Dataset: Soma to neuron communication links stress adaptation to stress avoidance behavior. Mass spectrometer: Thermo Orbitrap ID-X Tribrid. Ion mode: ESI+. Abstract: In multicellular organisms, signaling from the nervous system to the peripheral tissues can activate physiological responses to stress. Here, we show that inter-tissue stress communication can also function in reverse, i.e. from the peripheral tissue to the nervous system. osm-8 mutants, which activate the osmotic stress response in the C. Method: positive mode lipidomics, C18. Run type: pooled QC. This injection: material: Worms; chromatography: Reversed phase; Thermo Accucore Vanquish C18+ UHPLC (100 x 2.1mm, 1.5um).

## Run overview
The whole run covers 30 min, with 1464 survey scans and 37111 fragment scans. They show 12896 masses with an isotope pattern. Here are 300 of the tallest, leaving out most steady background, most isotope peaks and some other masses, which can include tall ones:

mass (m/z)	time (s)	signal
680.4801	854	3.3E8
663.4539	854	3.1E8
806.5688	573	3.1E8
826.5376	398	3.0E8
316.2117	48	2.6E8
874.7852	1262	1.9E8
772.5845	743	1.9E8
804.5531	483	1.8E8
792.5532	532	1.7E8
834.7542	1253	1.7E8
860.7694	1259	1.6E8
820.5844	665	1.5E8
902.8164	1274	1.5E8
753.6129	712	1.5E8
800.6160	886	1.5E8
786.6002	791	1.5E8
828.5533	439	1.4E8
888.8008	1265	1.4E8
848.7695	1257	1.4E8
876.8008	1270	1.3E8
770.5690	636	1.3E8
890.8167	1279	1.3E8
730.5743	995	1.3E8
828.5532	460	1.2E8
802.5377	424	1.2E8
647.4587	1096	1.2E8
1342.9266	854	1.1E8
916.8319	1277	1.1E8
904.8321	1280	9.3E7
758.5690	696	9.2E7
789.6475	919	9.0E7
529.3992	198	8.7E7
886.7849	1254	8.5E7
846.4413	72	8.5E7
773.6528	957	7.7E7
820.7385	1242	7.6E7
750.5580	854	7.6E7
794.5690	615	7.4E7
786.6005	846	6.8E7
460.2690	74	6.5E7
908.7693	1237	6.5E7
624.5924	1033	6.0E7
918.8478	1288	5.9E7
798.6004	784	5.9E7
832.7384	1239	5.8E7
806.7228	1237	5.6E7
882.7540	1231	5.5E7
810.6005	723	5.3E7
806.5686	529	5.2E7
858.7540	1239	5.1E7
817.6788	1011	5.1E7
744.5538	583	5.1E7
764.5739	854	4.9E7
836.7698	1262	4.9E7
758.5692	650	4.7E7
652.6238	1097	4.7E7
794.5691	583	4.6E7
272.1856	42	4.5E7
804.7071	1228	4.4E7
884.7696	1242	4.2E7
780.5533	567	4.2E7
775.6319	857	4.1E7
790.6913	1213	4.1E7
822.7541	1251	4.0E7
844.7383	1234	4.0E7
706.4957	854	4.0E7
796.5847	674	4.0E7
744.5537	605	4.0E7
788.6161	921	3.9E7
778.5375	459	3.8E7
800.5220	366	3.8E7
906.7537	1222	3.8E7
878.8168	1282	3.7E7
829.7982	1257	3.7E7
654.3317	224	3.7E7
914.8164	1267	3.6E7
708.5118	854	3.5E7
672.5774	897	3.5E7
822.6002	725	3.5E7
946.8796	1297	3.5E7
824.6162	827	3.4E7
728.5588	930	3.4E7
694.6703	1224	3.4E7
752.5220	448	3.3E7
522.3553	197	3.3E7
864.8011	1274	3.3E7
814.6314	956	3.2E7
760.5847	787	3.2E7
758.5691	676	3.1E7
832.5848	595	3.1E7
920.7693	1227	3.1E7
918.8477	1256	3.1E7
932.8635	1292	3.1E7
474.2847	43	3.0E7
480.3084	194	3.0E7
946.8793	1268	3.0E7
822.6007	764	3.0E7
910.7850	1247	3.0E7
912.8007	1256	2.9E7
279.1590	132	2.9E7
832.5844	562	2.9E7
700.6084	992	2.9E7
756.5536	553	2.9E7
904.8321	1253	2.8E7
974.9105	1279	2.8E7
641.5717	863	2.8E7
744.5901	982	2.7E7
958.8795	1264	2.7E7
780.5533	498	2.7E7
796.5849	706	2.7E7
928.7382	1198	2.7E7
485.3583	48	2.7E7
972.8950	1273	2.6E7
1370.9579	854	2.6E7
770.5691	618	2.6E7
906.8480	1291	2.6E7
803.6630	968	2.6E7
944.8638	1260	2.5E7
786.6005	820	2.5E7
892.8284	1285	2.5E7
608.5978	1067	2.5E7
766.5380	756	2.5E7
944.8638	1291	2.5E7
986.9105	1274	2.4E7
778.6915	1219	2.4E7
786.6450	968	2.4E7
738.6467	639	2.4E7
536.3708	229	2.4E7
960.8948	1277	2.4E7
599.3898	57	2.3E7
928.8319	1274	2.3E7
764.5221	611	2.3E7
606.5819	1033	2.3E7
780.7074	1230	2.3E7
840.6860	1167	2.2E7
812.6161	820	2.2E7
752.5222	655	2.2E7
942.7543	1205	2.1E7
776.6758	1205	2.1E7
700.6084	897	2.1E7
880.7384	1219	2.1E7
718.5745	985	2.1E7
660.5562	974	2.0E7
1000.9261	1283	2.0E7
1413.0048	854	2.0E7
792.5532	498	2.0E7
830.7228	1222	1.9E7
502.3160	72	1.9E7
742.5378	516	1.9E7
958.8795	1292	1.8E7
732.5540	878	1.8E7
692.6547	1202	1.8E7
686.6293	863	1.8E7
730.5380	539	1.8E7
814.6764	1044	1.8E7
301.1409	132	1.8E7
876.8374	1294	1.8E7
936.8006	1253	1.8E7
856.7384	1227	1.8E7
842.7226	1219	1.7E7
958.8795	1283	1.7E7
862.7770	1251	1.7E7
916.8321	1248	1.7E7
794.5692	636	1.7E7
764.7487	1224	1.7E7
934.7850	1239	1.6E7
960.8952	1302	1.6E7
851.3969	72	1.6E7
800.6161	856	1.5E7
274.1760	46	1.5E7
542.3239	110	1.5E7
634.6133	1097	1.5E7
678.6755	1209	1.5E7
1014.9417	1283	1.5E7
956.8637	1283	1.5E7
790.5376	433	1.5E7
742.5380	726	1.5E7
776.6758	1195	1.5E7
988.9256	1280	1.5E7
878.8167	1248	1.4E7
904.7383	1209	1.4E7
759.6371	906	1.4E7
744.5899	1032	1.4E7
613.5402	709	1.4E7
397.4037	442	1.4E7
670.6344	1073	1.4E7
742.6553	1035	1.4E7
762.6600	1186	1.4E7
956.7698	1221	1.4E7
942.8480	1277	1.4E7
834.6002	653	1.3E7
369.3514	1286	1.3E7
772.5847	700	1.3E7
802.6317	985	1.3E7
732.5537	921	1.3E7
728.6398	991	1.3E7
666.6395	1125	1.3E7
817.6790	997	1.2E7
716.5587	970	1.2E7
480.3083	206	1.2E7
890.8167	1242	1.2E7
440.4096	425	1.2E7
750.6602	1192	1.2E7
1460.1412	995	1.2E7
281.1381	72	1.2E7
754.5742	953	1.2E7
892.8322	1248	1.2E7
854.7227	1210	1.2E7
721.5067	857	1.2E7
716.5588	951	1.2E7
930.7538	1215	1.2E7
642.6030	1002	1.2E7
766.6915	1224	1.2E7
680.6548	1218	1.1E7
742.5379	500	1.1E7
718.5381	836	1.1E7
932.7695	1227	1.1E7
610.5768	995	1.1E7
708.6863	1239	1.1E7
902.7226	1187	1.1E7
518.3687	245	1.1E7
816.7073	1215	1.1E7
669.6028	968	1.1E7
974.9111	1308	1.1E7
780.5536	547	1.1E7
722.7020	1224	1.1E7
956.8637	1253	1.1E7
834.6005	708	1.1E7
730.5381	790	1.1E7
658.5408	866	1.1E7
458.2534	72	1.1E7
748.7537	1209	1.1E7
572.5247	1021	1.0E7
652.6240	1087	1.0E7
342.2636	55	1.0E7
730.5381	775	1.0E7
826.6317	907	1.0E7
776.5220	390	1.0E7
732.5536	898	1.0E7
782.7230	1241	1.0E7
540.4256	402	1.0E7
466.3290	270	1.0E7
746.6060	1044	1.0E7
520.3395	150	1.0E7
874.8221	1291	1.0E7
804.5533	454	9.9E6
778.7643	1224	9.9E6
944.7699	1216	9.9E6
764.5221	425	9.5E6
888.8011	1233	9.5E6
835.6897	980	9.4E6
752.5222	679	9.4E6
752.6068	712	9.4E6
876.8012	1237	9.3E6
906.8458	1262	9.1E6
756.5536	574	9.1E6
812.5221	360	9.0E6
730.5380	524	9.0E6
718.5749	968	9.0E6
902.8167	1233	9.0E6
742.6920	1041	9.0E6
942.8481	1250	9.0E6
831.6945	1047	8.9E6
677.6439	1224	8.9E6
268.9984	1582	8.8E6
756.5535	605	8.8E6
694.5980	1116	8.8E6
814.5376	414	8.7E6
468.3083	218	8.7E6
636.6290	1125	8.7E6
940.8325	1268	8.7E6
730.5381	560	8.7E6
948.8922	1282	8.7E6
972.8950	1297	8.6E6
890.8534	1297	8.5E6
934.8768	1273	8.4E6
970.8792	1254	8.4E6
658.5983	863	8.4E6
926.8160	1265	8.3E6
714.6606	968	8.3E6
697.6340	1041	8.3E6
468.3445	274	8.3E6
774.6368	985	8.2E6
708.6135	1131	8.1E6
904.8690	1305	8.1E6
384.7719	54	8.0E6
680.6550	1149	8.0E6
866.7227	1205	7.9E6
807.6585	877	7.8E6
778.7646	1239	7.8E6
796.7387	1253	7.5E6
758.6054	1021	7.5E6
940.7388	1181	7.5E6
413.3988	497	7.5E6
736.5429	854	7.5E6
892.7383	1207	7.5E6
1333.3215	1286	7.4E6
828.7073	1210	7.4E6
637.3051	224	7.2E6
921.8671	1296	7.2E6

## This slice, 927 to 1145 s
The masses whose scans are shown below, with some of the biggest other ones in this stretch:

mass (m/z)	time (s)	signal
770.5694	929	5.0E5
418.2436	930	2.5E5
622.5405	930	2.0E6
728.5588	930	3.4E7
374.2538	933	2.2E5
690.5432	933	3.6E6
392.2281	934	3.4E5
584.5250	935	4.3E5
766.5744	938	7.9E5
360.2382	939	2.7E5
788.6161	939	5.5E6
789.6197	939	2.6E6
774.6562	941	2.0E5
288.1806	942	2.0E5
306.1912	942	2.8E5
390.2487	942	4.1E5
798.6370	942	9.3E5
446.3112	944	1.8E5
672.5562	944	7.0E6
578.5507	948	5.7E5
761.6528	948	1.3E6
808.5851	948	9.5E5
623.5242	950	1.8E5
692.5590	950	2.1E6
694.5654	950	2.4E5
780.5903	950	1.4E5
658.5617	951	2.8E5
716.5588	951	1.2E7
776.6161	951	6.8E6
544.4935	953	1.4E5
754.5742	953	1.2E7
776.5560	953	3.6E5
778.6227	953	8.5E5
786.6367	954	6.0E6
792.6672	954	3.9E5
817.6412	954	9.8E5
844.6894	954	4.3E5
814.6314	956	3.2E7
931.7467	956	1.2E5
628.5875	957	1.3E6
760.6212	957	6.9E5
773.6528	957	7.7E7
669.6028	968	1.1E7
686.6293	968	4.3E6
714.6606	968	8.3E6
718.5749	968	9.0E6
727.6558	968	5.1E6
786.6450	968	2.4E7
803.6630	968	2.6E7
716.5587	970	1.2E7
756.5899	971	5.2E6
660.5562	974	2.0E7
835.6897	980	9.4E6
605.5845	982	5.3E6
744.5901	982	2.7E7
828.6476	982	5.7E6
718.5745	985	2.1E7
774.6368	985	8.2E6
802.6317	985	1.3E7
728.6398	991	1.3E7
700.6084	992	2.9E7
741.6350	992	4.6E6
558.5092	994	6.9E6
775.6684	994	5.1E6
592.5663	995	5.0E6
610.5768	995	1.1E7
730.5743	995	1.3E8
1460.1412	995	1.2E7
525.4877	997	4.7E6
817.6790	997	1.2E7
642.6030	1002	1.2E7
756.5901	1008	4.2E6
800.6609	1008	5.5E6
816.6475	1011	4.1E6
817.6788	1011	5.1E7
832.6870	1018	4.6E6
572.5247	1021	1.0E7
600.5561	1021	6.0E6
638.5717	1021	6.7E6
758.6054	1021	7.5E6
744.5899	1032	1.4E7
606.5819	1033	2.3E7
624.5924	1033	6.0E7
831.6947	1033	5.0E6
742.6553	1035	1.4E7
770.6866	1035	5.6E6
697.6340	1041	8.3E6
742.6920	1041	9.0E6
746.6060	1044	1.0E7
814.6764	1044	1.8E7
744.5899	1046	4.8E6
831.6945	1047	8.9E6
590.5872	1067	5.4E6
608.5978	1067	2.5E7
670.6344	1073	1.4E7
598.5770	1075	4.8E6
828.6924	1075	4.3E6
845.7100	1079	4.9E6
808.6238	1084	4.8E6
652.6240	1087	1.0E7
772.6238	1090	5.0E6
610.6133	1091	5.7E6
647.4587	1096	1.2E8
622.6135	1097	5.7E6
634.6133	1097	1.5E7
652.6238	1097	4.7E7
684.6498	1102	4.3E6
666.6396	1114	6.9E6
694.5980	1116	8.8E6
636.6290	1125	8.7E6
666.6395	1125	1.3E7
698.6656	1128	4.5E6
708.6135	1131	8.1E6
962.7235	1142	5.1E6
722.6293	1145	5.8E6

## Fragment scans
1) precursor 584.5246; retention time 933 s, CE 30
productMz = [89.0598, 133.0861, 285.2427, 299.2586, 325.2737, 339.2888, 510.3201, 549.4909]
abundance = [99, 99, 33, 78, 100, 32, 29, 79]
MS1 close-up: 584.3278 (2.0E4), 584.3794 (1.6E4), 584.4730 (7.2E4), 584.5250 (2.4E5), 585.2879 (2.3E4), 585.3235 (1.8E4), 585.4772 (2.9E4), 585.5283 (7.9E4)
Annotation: Ion C35H70NO5+, likely [M+NH4]+ of C35H66O5; structure open. Class: Glycerolipids.
Annotated peaks:
- 285.2427 = C17H33O3+
- 325.2737 = C20H37O3+
- 339.2888 = C21H39O3+

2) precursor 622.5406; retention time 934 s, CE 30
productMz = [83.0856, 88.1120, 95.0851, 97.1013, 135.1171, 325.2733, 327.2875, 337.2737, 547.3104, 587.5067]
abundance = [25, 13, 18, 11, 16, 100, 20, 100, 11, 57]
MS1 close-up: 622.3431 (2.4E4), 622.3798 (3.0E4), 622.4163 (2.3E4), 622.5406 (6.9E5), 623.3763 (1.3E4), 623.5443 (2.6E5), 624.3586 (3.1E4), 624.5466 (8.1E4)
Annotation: Ion C38H72NO5+, likely [M+NH4]+ of C38H68O5; structure open. Class: Glycerolipids.
Annotated peaks:
- 83.0856 = C6H11+
- 95.0851 = C7H11+
- 97.1013 = C7H13+
- 135.1171 = C10H15+
- 325.2733 = C20H37O3+
- 337.2737 = C21H37O3+

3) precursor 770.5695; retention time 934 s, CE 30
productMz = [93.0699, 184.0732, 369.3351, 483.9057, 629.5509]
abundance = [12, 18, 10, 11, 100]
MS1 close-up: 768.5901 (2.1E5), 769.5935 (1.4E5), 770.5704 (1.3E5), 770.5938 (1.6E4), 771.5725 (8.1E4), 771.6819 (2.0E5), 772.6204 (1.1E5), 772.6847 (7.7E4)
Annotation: Composition C43H81NO8P+; not identified further.
Annotated peaks:
- 93.0699 = C7H9+
- 184.0732 = C5H15NO4P+
- 369.3351 = C23H45O3+
- 629.5509 = C41H73O4+ (C2H8NO4P lost)

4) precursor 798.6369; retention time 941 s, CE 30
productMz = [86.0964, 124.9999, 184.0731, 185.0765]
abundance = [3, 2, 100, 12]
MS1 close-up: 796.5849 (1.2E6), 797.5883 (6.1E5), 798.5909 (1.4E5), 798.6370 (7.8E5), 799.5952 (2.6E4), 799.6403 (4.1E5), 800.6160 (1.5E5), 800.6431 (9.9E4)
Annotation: Ion C46H89NO7P+, likely [M+H]+ of C46H88NO7P; structure open. Class: Glycerophospholipids.
Annotated peaks:
- 184.0731 = C5H15NO4P+

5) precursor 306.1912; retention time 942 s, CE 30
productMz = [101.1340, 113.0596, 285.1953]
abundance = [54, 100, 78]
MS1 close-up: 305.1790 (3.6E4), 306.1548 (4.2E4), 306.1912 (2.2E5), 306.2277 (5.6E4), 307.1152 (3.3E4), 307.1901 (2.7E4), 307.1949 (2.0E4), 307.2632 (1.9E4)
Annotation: Tentative composition C14H28NO6+. This ion alone may not settle the call.

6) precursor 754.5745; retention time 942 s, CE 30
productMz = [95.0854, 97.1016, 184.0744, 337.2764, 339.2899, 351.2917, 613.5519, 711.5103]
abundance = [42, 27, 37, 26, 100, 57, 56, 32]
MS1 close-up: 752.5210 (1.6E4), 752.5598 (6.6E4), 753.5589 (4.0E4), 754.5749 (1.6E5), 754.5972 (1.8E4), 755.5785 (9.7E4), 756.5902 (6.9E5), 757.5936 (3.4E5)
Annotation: Composition C43H81NO7P+; not identified further.

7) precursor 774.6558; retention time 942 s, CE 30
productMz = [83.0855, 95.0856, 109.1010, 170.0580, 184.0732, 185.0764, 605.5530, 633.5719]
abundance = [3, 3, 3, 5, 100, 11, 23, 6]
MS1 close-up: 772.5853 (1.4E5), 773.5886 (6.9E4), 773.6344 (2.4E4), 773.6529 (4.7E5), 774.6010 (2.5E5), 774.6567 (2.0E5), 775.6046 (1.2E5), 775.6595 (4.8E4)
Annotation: Probably SM 39:1;O2, C44H89N2O6P, as [M+H]+. What was isolated is the M+1 isotope of that ion. The spectrum may be mixed.

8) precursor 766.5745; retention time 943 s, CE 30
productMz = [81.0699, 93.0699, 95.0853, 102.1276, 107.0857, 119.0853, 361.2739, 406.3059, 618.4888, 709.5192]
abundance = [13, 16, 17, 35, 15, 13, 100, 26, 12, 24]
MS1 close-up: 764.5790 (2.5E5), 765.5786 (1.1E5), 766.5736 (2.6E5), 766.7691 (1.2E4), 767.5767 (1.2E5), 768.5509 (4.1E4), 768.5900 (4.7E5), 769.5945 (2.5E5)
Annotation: Tentative composition C44H81NO7P+. Class: Glycerophospholipids.
Annotated peaks:
- 81.0699 = C6H9+
- 93.0699 = C7H9+
- 95.0853 = C7H11+
- 102.1276 = C6H16N+
- 107.0857 = C8H11+
- 119.0853 = C9H11+
- 361.2739 = C23H37O3+
- 406.3059 = C25H42O4+•
- 618.4888 = C41H64NO3+

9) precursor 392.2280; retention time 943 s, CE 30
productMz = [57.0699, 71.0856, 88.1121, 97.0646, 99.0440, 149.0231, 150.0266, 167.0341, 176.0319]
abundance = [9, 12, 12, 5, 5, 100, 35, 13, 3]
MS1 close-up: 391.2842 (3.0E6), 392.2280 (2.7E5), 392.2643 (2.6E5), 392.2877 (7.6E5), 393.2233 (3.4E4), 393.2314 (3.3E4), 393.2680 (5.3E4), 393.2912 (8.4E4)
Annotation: Tentative composition C18H34NO8+. This spectrum alone may not be enough to confirm it. The spectrum may be mixed.
Annotated peaks:
- 57.0699 = C4H9+
- 71.0856 = C5H11+
- 97.0646 = C6H9O+
- 99.0440 = C5H7O2+
- 149.0231 = C8H5O3+
- 167.0341 = C8H7O4+

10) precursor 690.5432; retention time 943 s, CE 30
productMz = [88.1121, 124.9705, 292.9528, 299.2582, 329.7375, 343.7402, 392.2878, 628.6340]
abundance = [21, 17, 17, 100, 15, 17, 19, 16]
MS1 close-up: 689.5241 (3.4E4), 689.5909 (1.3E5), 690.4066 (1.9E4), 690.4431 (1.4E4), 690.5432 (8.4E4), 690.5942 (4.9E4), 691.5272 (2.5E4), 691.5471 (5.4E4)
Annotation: Tentative composition C38H77NO7P+. Class: Glycerophospholipids.
Annotated peaks:
- 299.2582 = C18H35O3+

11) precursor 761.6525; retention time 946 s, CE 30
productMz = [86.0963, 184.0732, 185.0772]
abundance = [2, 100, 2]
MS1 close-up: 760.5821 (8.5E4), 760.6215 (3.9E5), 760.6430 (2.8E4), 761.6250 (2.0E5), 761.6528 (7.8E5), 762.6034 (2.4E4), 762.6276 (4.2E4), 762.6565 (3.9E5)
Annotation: Fragments are those of a sphingomyelin. Mass fits SM 38:0;O2, C43H89N2O6P, as [M+H]+. Only the total of carbons and double bonds is known.
Annotated peaks:
- 184.0732 = C5H15NO4P+

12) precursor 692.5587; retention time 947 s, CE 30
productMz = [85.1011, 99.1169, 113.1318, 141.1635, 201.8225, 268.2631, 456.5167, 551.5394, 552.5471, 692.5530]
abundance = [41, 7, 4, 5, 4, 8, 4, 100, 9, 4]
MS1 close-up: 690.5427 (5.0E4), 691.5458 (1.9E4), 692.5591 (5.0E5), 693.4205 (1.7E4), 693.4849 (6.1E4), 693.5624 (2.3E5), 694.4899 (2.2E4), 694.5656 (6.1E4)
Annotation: Composition C38H79NO7P+; not identified further. Class: Glycerophospholipids.
Annotated peaks:
- 85.1011 = C6H13+
- 99.1169 = C7H15+
- 141.1635 = C10H21+
- 268.2631 = C17H34NO+
- 551.5394 = C36H71O3+ (C2H8NO4P lost)
- 692.5530 = C38H79NO7P+ (precursor)

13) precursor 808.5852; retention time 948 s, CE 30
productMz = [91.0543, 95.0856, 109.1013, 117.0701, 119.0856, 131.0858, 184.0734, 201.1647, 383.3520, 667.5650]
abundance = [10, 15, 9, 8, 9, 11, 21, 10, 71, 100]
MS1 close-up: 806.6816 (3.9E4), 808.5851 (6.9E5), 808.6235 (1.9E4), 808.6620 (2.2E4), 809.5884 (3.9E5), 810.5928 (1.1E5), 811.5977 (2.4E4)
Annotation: Composition C46H83NO8P+; not identified further. Class: Glycerophospholipids.
Annotated peaks:
- 91.0543 = C7H7+
- 95.0856 = C7H11+
- 109.1013 = C8H13+
- 117.0701 = C9H9+
- 119.0856 = C9H11+
- 131.0858 = C10H11+
- 184.0734 = C5H15NO4P+
- 383.3520 = C24H47O3+
- 667.5650 = C44H75O4+ (C2H8NO4P lost)

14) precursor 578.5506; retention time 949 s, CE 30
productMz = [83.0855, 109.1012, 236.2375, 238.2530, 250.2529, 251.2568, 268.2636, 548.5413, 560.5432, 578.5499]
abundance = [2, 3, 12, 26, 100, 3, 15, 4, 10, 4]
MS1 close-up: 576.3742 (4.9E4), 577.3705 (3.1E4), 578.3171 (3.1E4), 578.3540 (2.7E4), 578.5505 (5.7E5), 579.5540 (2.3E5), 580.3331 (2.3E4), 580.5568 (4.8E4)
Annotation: Ion C37H72NO3+, likely [M+H]+ of C37H71NO3; structure open. Class: Sphingolipids.
Annotated peaks:
- 236.2375 = C16H30N+
- 238.2530 = C16H32N+
- 250.2529 = C17H32N+
- 268.2636 = C17H34NO+
- 578.5499 = C37H72NO3+ (precursor)

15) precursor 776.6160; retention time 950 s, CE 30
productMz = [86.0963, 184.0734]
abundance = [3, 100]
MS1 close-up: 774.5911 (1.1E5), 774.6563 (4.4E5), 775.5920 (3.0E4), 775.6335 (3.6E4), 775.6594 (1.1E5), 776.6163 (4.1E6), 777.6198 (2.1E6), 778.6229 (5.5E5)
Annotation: Lipid PC 35:0 (C43H86NO8P, [M+H]+); chains and positions are not fixed.
Annotated peaks:
- 184.0734 = C5H15NO4P+

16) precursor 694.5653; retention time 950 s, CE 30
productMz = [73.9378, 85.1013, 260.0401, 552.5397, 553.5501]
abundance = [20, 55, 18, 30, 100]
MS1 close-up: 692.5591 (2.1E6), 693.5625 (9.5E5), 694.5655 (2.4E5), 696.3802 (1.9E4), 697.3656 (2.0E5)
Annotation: Tentative composition C38H79NO7P+. What was isolated is the M+2 isotope of that ion.

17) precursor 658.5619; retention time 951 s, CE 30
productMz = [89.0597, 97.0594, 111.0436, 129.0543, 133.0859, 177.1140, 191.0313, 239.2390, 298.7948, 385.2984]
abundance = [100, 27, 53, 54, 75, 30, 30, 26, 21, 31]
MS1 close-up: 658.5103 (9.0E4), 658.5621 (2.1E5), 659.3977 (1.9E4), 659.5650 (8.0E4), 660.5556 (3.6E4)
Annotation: Composition C38H76NO7+; not identified further.
Annotated peaks:
- 111.0436 = C6H7O2+
- 129.0543 = C6H9O3+

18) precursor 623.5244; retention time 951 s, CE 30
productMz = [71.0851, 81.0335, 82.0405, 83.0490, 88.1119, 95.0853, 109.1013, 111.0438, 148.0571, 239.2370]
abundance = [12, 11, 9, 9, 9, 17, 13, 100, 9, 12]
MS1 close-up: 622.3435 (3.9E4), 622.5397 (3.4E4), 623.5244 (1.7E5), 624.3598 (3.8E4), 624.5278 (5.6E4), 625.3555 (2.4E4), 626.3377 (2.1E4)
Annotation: Ion C38H71O6+, likely [M+H]+ of C38H70O6; structure open.
Ranked candidates:
- CCCCCCCCCCCCCCCC(=O)OC1COC2C(OC(=O)CCCCCCCCCCCCCCC)COC12 as [M+H]+: 0.46
- CC(C)CCCCCCCCCCCCC(=O)OC(CO)C1OCC(O)C1OC(=O)CCCCCCCCCCCCC(C)C as [M+H-H2O]+: 0.10
- CCCCCCCCCCCCCCCC(=O)OC(CO)C1OCC(O)C1OC(=O)CCCCCCCCCCCCCCC as [M+H-H2O]+: 0.08
- something else: 0.36
Annotated peaks:
- 71.0851 = C5H11+
- 81.0335 = C5H5O+
- 83.0490 = C5H7O+
- 95.0853 = C7H11+
- 109.1013 = C8H13+
- 111.0438 = C6H7O2+
- 239.2370 = C16H31O+

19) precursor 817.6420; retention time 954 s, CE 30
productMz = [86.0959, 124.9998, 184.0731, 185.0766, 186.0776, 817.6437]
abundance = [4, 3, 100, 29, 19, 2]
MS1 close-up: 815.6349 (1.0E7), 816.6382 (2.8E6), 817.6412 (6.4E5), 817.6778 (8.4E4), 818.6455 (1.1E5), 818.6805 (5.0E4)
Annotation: Composition C45H90N2O8P+; not identified further. This ion alone may not settle the call.
Annotated peaks:
- 184.0731 = C5H15NO4P+
- 817.6437 = C45H90N2O8P+ (precursor)

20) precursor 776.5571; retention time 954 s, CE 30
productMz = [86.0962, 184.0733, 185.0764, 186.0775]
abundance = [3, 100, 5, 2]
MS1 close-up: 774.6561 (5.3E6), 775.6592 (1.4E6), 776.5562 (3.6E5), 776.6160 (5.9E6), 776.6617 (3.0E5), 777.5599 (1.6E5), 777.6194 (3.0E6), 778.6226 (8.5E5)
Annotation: Ion C45H79NO7P+, likely [M+H]+ of C45H78NO7P; structure open. Class: Glycerophospholipids.
Annotated peaks:
- 184.0733 = C5H15NO4P+

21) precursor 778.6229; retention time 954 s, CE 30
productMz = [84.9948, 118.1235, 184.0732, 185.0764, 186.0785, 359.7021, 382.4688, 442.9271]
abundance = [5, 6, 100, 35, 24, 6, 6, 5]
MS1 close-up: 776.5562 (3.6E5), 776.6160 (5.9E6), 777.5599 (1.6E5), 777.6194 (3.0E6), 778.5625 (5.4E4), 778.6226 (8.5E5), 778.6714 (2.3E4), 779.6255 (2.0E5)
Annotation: Probably PC 35:0, C43H86NO8P, as [M+H]+. What was isolated is the M+2 isotope of that ion.

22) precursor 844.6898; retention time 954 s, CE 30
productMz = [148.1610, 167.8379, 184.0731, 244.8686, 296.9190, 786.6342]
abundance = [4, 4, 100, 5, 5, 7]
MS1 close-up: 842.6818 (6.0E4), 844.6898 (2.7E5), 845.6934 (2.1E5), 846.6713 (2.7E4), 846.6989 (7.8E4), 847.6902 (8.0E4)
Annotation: A weak lead: SM 42:3;O3, C47H91N2O7P, [M+NH4]+.
Annotated peaks:
- 184.0731 = C5H15NO4P+
- 786.6342 = C45H89NO7P+ (C2H6N2 lost)

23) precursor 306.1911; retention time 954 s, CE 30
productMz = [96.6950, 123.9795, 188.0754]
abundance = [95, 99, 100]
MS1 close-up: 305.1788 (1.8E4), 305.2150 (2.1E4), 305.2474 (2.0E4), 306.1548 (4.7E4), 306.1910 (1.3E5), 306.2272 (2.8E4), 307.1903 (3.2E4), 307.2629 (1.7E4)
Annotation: Tentative composition C14H28NO6+. This ion alone may not settle the call. Some main peaks are unassigned, so the spectrum may be mixed.

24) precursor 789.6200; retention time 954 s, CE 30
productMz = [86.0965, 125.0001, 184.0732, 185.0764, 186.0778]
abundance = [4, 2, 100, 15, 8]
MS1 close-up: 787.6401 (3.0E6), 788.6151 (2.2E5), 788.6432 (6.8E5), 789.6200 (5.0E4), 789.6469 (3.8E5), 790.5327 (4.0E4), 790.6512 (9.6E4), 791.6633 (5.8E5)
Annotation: Probably PC 36:1, C44H86NO8P, as [M+H]+. What was isolated is the M+1 isotope of that ion. The spectrum may be mixed.

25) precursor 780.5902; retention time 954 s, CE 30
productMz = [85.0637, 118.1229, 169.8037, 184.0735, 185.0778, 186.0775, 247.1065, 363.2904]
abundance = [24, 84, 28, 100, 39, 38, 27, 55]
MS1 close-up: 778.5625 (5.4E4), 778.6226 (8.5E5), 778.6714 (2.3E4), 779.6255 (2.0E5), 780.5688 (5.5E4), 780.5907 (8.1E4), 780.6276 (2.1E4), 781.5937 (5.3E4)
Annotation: Tentative composition C45H83NO7P+.
Annotated peaks:
- 85.0637 = C5H9O+
- 118.1229 = C6H16NO+
- 184.0735 = C5H15NO4P+
- 363.2904 = C26H37N+•

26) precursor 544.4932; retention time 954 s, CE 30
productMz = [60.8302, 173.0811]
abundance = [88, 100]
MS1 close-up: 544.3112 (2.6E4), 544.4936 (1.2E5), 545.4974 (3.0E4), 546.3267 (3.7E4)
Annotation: Tentative composition C32H66NO5+. A better scan would help confirm this.
Annotated peaks:
- 173.0811 = C8H13O4+

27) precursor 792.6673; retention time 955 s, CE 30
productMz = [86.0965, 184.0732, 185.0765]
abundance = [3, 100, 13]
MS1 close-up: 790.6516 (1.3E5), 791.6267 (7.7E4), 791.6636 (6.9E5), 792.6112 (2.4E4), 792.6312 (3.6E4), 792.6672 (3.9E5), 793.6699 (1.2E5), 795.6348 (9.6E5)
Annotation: Tentative composition C44H92N2O7P+. What was isolated is the M+1 isotope of that ion.

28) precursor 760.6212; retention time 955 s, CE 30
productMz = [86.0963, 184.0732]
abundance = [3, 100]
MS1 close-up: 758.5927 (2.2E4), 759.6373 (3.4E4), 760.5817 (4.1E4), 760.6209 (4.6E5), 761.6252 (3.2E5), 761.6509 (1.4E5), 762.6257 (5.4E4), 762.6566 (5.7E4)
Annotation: Level 3: PC O-35:1 | C43H86NO7P | [M+H]+.
Annotated peaks:
- 184.0732 = C5H15NO4P+

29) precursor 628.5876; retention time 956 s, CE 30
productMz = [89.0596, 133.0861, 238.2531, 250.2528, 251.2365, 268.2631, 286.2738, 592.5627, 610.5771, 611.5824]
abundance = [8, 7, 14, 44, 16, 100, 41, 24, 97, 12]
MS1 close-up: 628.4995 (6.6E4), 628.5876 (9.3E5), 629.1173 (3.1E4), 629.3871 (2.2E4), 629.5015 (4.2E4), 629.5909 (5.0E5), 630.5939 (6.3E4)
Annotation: Ion C38H78NO5+, likely [M+H]+ of C38H77NO5; structure open. Class: Sphingolipids.
Annotated peaks:
- 238.2531 = C16H32N+
- 250.2528 = C17H32N+
- 251.2365 = C17H31O+
- 268.2631 = C17H34NO+
- 286.2738 = C17H36NO2+
- 610.5771 = C38H76NO4+ (H2O lost)

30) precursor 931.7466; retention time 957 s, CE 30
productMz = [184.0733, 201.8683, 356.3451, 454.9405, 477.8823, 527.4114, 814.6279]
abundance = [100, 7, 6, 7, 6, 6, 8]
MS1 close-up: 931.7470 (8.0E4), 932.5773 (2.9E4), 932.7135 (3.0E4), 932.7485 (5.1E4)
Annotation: A weak lead: PS O-46:2, C52H100NO9P, [M+NH4]+.
Annotated peaks:
- 184.0733 = C5H15NO4P+

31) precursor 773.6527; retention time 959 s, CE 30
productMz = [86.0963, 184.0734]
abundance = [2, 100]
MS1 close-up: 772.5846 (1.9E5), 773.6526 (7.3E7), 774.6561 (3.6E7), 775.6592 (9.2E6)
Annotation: Lipid SM 39:1;O2 (C44H89N2O6P, [M+H]+); chains and positions are not fixed.
Annotated peaks:
- 184.0734 = C5H15NO4P+

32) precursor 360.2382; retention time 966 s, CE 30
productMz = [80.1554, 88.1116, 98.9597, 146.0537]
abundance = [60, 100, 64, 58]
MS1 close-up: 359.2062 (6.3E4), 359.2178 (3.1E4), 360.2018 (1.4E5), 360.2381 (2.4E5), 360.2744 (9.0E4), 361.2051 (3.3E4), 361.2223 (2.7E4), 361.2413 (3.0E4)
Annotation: Tentative composition C18H34NO6+. A better scan would help confirm this. Some main peaks are unassigned, so the spectrum may be mixed. The spectrum may be mixed.

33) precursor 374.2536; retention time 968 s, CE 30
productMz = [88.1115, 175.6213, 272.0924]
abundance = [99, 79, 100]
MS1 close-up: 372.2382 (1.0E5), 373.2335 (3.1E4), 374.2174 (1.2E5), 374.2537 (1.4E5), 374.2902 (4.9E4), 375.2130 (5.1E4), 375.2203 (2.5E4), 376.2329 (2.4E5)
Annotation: Tentative composition C19H36NO6+. A better scan would help confirm this. Some main peaks are unassigned, so the spectrum may be mixed. The spectrum may be mixed.

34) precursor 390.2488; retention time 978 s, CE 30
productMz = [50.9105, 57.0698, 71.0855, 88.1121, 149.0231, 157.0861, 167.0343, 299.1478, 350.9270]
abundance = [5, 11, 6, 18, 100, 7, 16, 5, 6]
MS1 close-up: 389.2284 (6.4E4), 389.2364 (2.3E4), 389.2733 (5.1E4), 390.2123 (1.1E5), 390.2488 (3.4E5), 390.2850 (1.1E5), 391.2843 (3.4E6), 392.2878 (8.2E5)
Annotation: By mass alone: 157.0861 C8H13O3+, 88.1121 C5H14N+, 71.0855 C5H11+, 57.0698 C4H9+.

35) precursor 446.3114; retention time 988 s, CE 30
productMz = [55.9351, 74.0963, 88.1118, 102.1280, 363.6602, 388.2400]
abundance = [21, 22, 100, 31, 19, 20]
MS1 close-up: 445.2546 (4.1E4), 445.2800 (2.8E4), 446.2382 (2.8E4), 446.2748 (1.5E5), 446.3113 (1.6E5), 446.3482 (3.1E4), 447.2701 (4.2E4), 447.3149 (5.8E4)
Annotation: By mass alone: 102.1280 C6H16N+, 88.1118 C5H14N+, 74.0963 C4H12N+. Formula candidates: C23H44NO7+, score 0.60. The spectrum may be mixed.

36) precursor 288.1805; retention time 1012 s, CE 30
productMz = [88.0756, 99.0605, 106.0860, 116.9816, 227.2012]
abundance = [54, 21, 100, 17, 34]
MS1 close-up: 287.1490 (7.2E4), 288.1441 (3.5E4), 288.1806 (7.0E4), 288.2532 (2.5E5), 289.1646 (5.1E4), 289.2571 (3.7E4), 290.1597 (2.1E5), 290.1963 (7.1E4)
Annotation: Composition C14H26NO5+; not identified further. A better scan would help confirm this. The spectrum may be mixed.
Annotated peaks:
- 88.0756 = C4H10NO+
- 106.0860 = C4H12NO2+ (C10H14O3 lost)
- 116.9816 = C3HO5+ (C11H25N lost)

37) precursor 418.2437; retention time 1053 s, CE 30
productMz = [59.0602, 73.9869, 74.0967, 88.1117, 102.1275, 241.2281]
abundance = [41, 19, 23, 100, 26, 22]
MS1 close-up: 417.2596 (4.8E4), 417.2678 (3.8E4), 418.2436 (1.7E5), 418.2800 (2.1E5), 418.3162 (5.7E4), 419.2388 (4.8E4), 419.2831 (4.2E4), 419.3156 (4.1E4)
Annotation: By mass alone: 102.1275 C6H16N+, 88.1117 C5H14N+, 74.0967 C4H12N+, 59.0602 C2H7N2+. The spectrum may be mixed.

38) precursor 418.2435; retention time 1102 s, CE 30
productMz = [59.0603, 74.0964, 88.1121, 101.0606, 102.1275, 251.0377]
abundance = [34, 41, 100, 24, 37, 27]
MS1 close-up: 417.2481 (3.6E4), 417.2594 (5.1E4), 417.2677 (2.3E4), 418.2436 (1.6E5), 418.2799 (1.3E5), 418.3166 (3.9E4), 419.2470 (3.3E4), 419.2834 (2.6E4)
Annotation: By mass alone: 102.1275 C6H16N+, 88.1121 C5H14N+, 74.0964 C4H12N+, 59.0603 C2H7N2+. The spectrum may be mixed.

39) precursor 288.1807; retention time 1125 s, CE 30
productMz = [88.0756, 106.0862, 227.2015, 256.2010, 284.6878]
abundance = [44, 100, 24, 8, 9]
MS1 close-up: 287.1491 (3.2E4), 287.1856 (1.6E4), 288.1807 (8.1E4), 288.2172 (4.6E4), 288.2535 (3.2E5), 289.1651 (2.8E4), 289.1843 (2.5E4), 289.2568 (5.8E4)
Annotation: Tentative composition C14H26NO5+. This ion alone may not settle the call. The spectrum may be mixed.
Annotated peaks:
- 88.0756 = C4H10NO+
- 106.0862 = C4H12NO2+ (C10H14O3 lost)

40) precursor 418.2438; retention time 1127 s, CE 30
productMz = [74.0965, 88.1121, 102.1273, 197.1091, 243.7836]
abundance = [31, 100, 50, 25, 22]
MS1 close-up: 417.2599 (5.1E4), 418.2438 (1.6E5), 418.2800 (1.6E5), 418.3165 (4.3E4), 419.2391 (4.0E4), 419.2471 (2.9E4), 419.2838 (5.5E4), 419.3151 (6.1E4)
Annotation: By mass alone: 102.1273 C6H16N+, 88.1121 C5H14N+, 74.0965 C4H12N+. The spectrum may be mixed.

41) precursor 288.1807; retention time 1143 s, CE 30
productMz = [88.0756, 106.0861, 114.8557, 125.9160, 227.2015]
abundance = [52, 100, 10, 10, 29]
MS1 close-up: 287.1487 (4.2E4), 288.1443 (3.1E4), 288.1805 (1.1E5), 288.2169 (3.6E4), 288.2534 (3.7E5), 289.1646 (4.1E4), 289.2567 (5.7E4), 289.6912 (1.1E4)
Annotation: Tentative composition C14H26NO5+. This ion alone may not settle the call. The spectrum may be mixed.
Annotated peaks:
- 88.0756 = C4H10NO+
- 106.0861 = C4H12NO2+ (C10H14O3 lost)

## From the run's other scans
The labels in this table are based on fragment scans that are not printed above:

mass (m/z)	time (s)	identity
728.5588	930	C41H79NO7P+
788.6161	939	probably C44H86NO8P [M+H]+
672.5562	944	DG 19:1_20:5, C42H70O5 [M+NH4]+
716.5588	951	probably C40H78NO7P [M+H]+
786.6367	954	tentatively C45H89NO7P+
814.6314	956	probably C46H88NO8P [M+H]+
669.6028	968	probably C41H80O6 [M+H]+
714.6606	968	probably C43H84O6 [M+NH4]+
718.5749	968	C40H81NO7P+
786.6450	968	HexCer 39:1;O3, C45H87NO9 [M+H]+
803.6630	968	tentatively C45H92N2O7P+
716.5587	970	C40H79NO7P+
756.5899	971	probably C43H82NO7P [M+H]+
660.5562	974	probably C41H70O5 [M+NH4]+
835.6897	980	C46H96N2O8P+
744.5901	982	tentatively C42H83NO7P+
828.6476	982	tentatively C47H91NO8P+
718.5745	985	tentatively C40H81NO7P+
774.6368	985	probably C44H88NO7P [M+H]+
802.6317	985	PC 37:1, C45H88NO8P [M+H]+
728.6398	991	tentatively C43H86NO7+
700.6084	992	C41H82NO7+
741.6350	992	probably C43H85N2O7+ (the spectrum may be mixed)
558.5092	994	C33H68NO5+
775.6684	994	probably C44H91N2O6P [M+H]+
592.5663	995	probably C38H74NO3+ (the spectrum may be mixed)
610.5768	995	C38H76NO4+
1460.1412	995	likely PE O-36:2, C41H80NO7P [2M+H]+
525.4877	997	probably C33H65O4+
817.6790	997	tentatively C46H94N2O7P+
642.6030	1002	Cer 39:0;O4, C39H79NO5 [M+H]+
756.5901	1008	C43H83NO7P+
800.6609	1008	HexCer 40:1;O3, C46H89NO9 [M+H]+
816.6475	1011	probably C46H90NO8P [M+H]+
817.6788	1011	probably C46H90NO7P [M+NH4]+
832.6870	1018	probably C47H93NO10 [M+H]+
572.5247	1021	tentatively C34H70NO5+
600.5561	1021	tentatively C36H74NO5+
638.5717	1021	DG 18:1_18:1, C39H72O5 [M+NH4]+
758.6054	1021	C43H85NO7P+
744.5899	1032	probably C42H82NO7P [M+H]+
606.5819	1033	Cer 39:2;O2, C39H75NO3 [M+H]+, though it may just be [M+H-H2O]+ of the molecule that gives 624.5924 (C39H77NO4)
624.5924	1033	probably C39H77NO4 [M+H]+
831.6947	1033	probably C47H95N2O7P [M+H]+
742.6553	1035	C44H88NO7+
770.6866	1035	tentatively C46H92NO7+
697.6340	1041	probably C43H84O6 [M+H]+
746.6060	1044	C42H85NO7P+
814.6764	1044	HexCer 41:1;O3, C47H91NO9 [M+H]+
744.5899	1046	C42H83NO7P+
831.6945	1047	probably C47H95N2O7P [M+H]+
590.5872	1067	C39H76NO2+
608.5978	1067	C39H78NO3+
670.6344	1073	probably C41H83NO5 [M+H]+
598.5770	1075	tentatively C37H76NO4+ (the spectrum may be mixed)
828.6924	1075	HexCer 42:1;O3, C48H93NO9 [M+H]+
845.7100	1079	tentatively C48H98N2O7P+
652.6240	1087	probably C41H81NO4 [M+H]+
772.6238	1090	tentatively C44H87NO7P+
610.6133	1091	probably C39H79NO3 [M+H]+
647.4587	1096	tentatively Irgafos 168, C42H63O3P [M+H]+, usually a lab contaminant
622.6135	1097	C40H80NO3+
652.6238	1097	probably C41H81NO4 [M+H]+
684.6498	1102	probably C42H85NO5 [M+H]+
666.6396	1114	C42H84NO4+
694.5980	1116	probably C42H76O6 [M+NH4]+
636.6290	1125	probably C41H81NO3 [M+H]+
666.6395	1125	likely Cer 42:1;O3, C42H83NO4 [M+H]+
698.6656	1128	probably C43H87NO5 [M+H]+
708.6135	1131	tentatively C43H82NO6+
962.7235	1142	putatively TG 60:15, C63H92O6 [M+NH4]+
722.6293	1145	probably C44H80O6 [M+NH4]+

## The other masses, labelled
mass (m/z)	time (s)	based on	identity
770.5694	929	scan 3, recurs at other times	C43H81NO8P+ (perhaps background, or a peak's tail)
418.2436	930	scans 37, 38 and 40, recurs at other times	not assigned (perhaps background, or a peak's tail)
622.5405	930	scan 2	probably C38H68O5 [M+NH4]+
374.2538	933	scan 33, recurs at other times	tentatively C19H36NO6+ (the spectrum may be mixed) (perhaps background, or a peak's tail)
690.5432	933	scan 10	tentatively C38H77NO7P+
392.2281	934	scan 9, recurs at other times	tentatively C18H34NO8+ (the spectrum may be mixed) (perhaps background, or a peak's tail)
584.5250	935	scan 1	probably C35H66O5 [M+NH4]+
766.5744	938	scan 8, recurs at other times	tentatively C44H81NO7P+ (perhaps background, or a peak's tail)
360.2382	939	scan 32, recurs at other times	tentatively C18H34NO6+ (the spectrum may be mixed) (perhaps background, or a peak's tail)
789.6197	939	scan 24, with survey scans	probably an isotope peak of 788.6161
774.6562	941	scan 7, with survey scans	probably an isotope peak of 773.6527
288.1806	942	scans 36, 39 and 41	probably C14H26NO5+ (the spectrum may be mixed)
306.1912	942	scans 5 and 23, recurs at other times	tentatively C14H28NO6+ (perhaps background, or a peak's tail)
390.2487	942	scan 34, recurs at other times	not assigned (perhaps background, or a peak's tail)
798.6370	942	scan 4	probably C46H88NO7P [M+H]+
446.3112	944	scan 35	not assigned
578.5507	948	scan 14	probably C37H71NO3 [M+H]+
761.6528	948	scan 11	SM 38:0;O2, C43H89N2O6P [M+H]+
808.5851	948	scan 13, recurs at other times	C46H83NO8P+ (perhaps background, or a peak's tail)
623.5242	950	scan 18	probably C38H70O6 [M+H]+
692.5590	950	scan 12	C38H79NO7P+
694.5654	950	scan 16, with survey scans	probably an isotope peak of 692.5590
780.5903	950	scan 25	tentatively C45H83NO7P+
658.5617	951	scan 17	C38H76NO7+
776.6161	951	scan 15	PC 35:0, C43H86NO8P [M+H]+
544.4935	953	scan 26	tentatively C32H66NO5+
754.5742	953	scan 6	probably C43H81NO7P+
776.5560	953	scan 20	probably C45H78NO7P [M+H]+
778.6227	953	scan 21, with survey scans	probably an isotope peak of 776.6161
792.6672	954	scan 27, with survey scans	probably an isotope peak of 791.6635
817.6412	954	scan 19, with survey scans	probably an isotope peak of 814.6314, and not the ion that its scan alone suggests
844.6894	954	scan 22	tentatively SM 42:3;O3, C47H91N2O7P [M+NH4]+
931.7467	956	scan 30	tentatively PS O-46:2, C52H100NO9P [M+NH4]+
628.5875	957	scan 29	probably C38H77NO5 [M+H]+
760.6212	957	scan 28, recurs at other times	PC O-35:1, C43H86NO7P [M+H]+ (perhaps background, or a peak's tail)
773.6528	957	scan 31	SM 39:1;O2, C44H89N2O6P [M+H]+
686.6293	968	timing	probably [M+NH4]+ of the molecule that gives 669.6028 (C41H80O6)
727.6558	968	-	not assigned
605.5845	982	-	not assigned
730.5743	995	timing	probably [M+H]+ of the molecule that gives 1460.1412 (likely PE O-36:2)
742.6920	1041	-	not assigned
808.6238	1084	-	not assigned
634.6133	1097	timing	probably [M+H-H2O]+ of the molecule that gives 652.6238 (C41H81NO4)

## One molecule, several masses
- At 968 s, 2 masses probably come from one molecule, C41H80O6: 669.6028 [M+H]+ and 686.6293 [M+NH4]+.
- At 995 s, 2 masses probably come from one molecule, likely PE O-36:2 (C41H80NO7P): 1460.1412 [2M+H]+ and 730.5743 [M+H]+.
- At 1097 s, 2 masses probably come from one molecule, C41H81NO4: 652.6238 [M+H]+ and 634.6133 [M+H-H2O]+.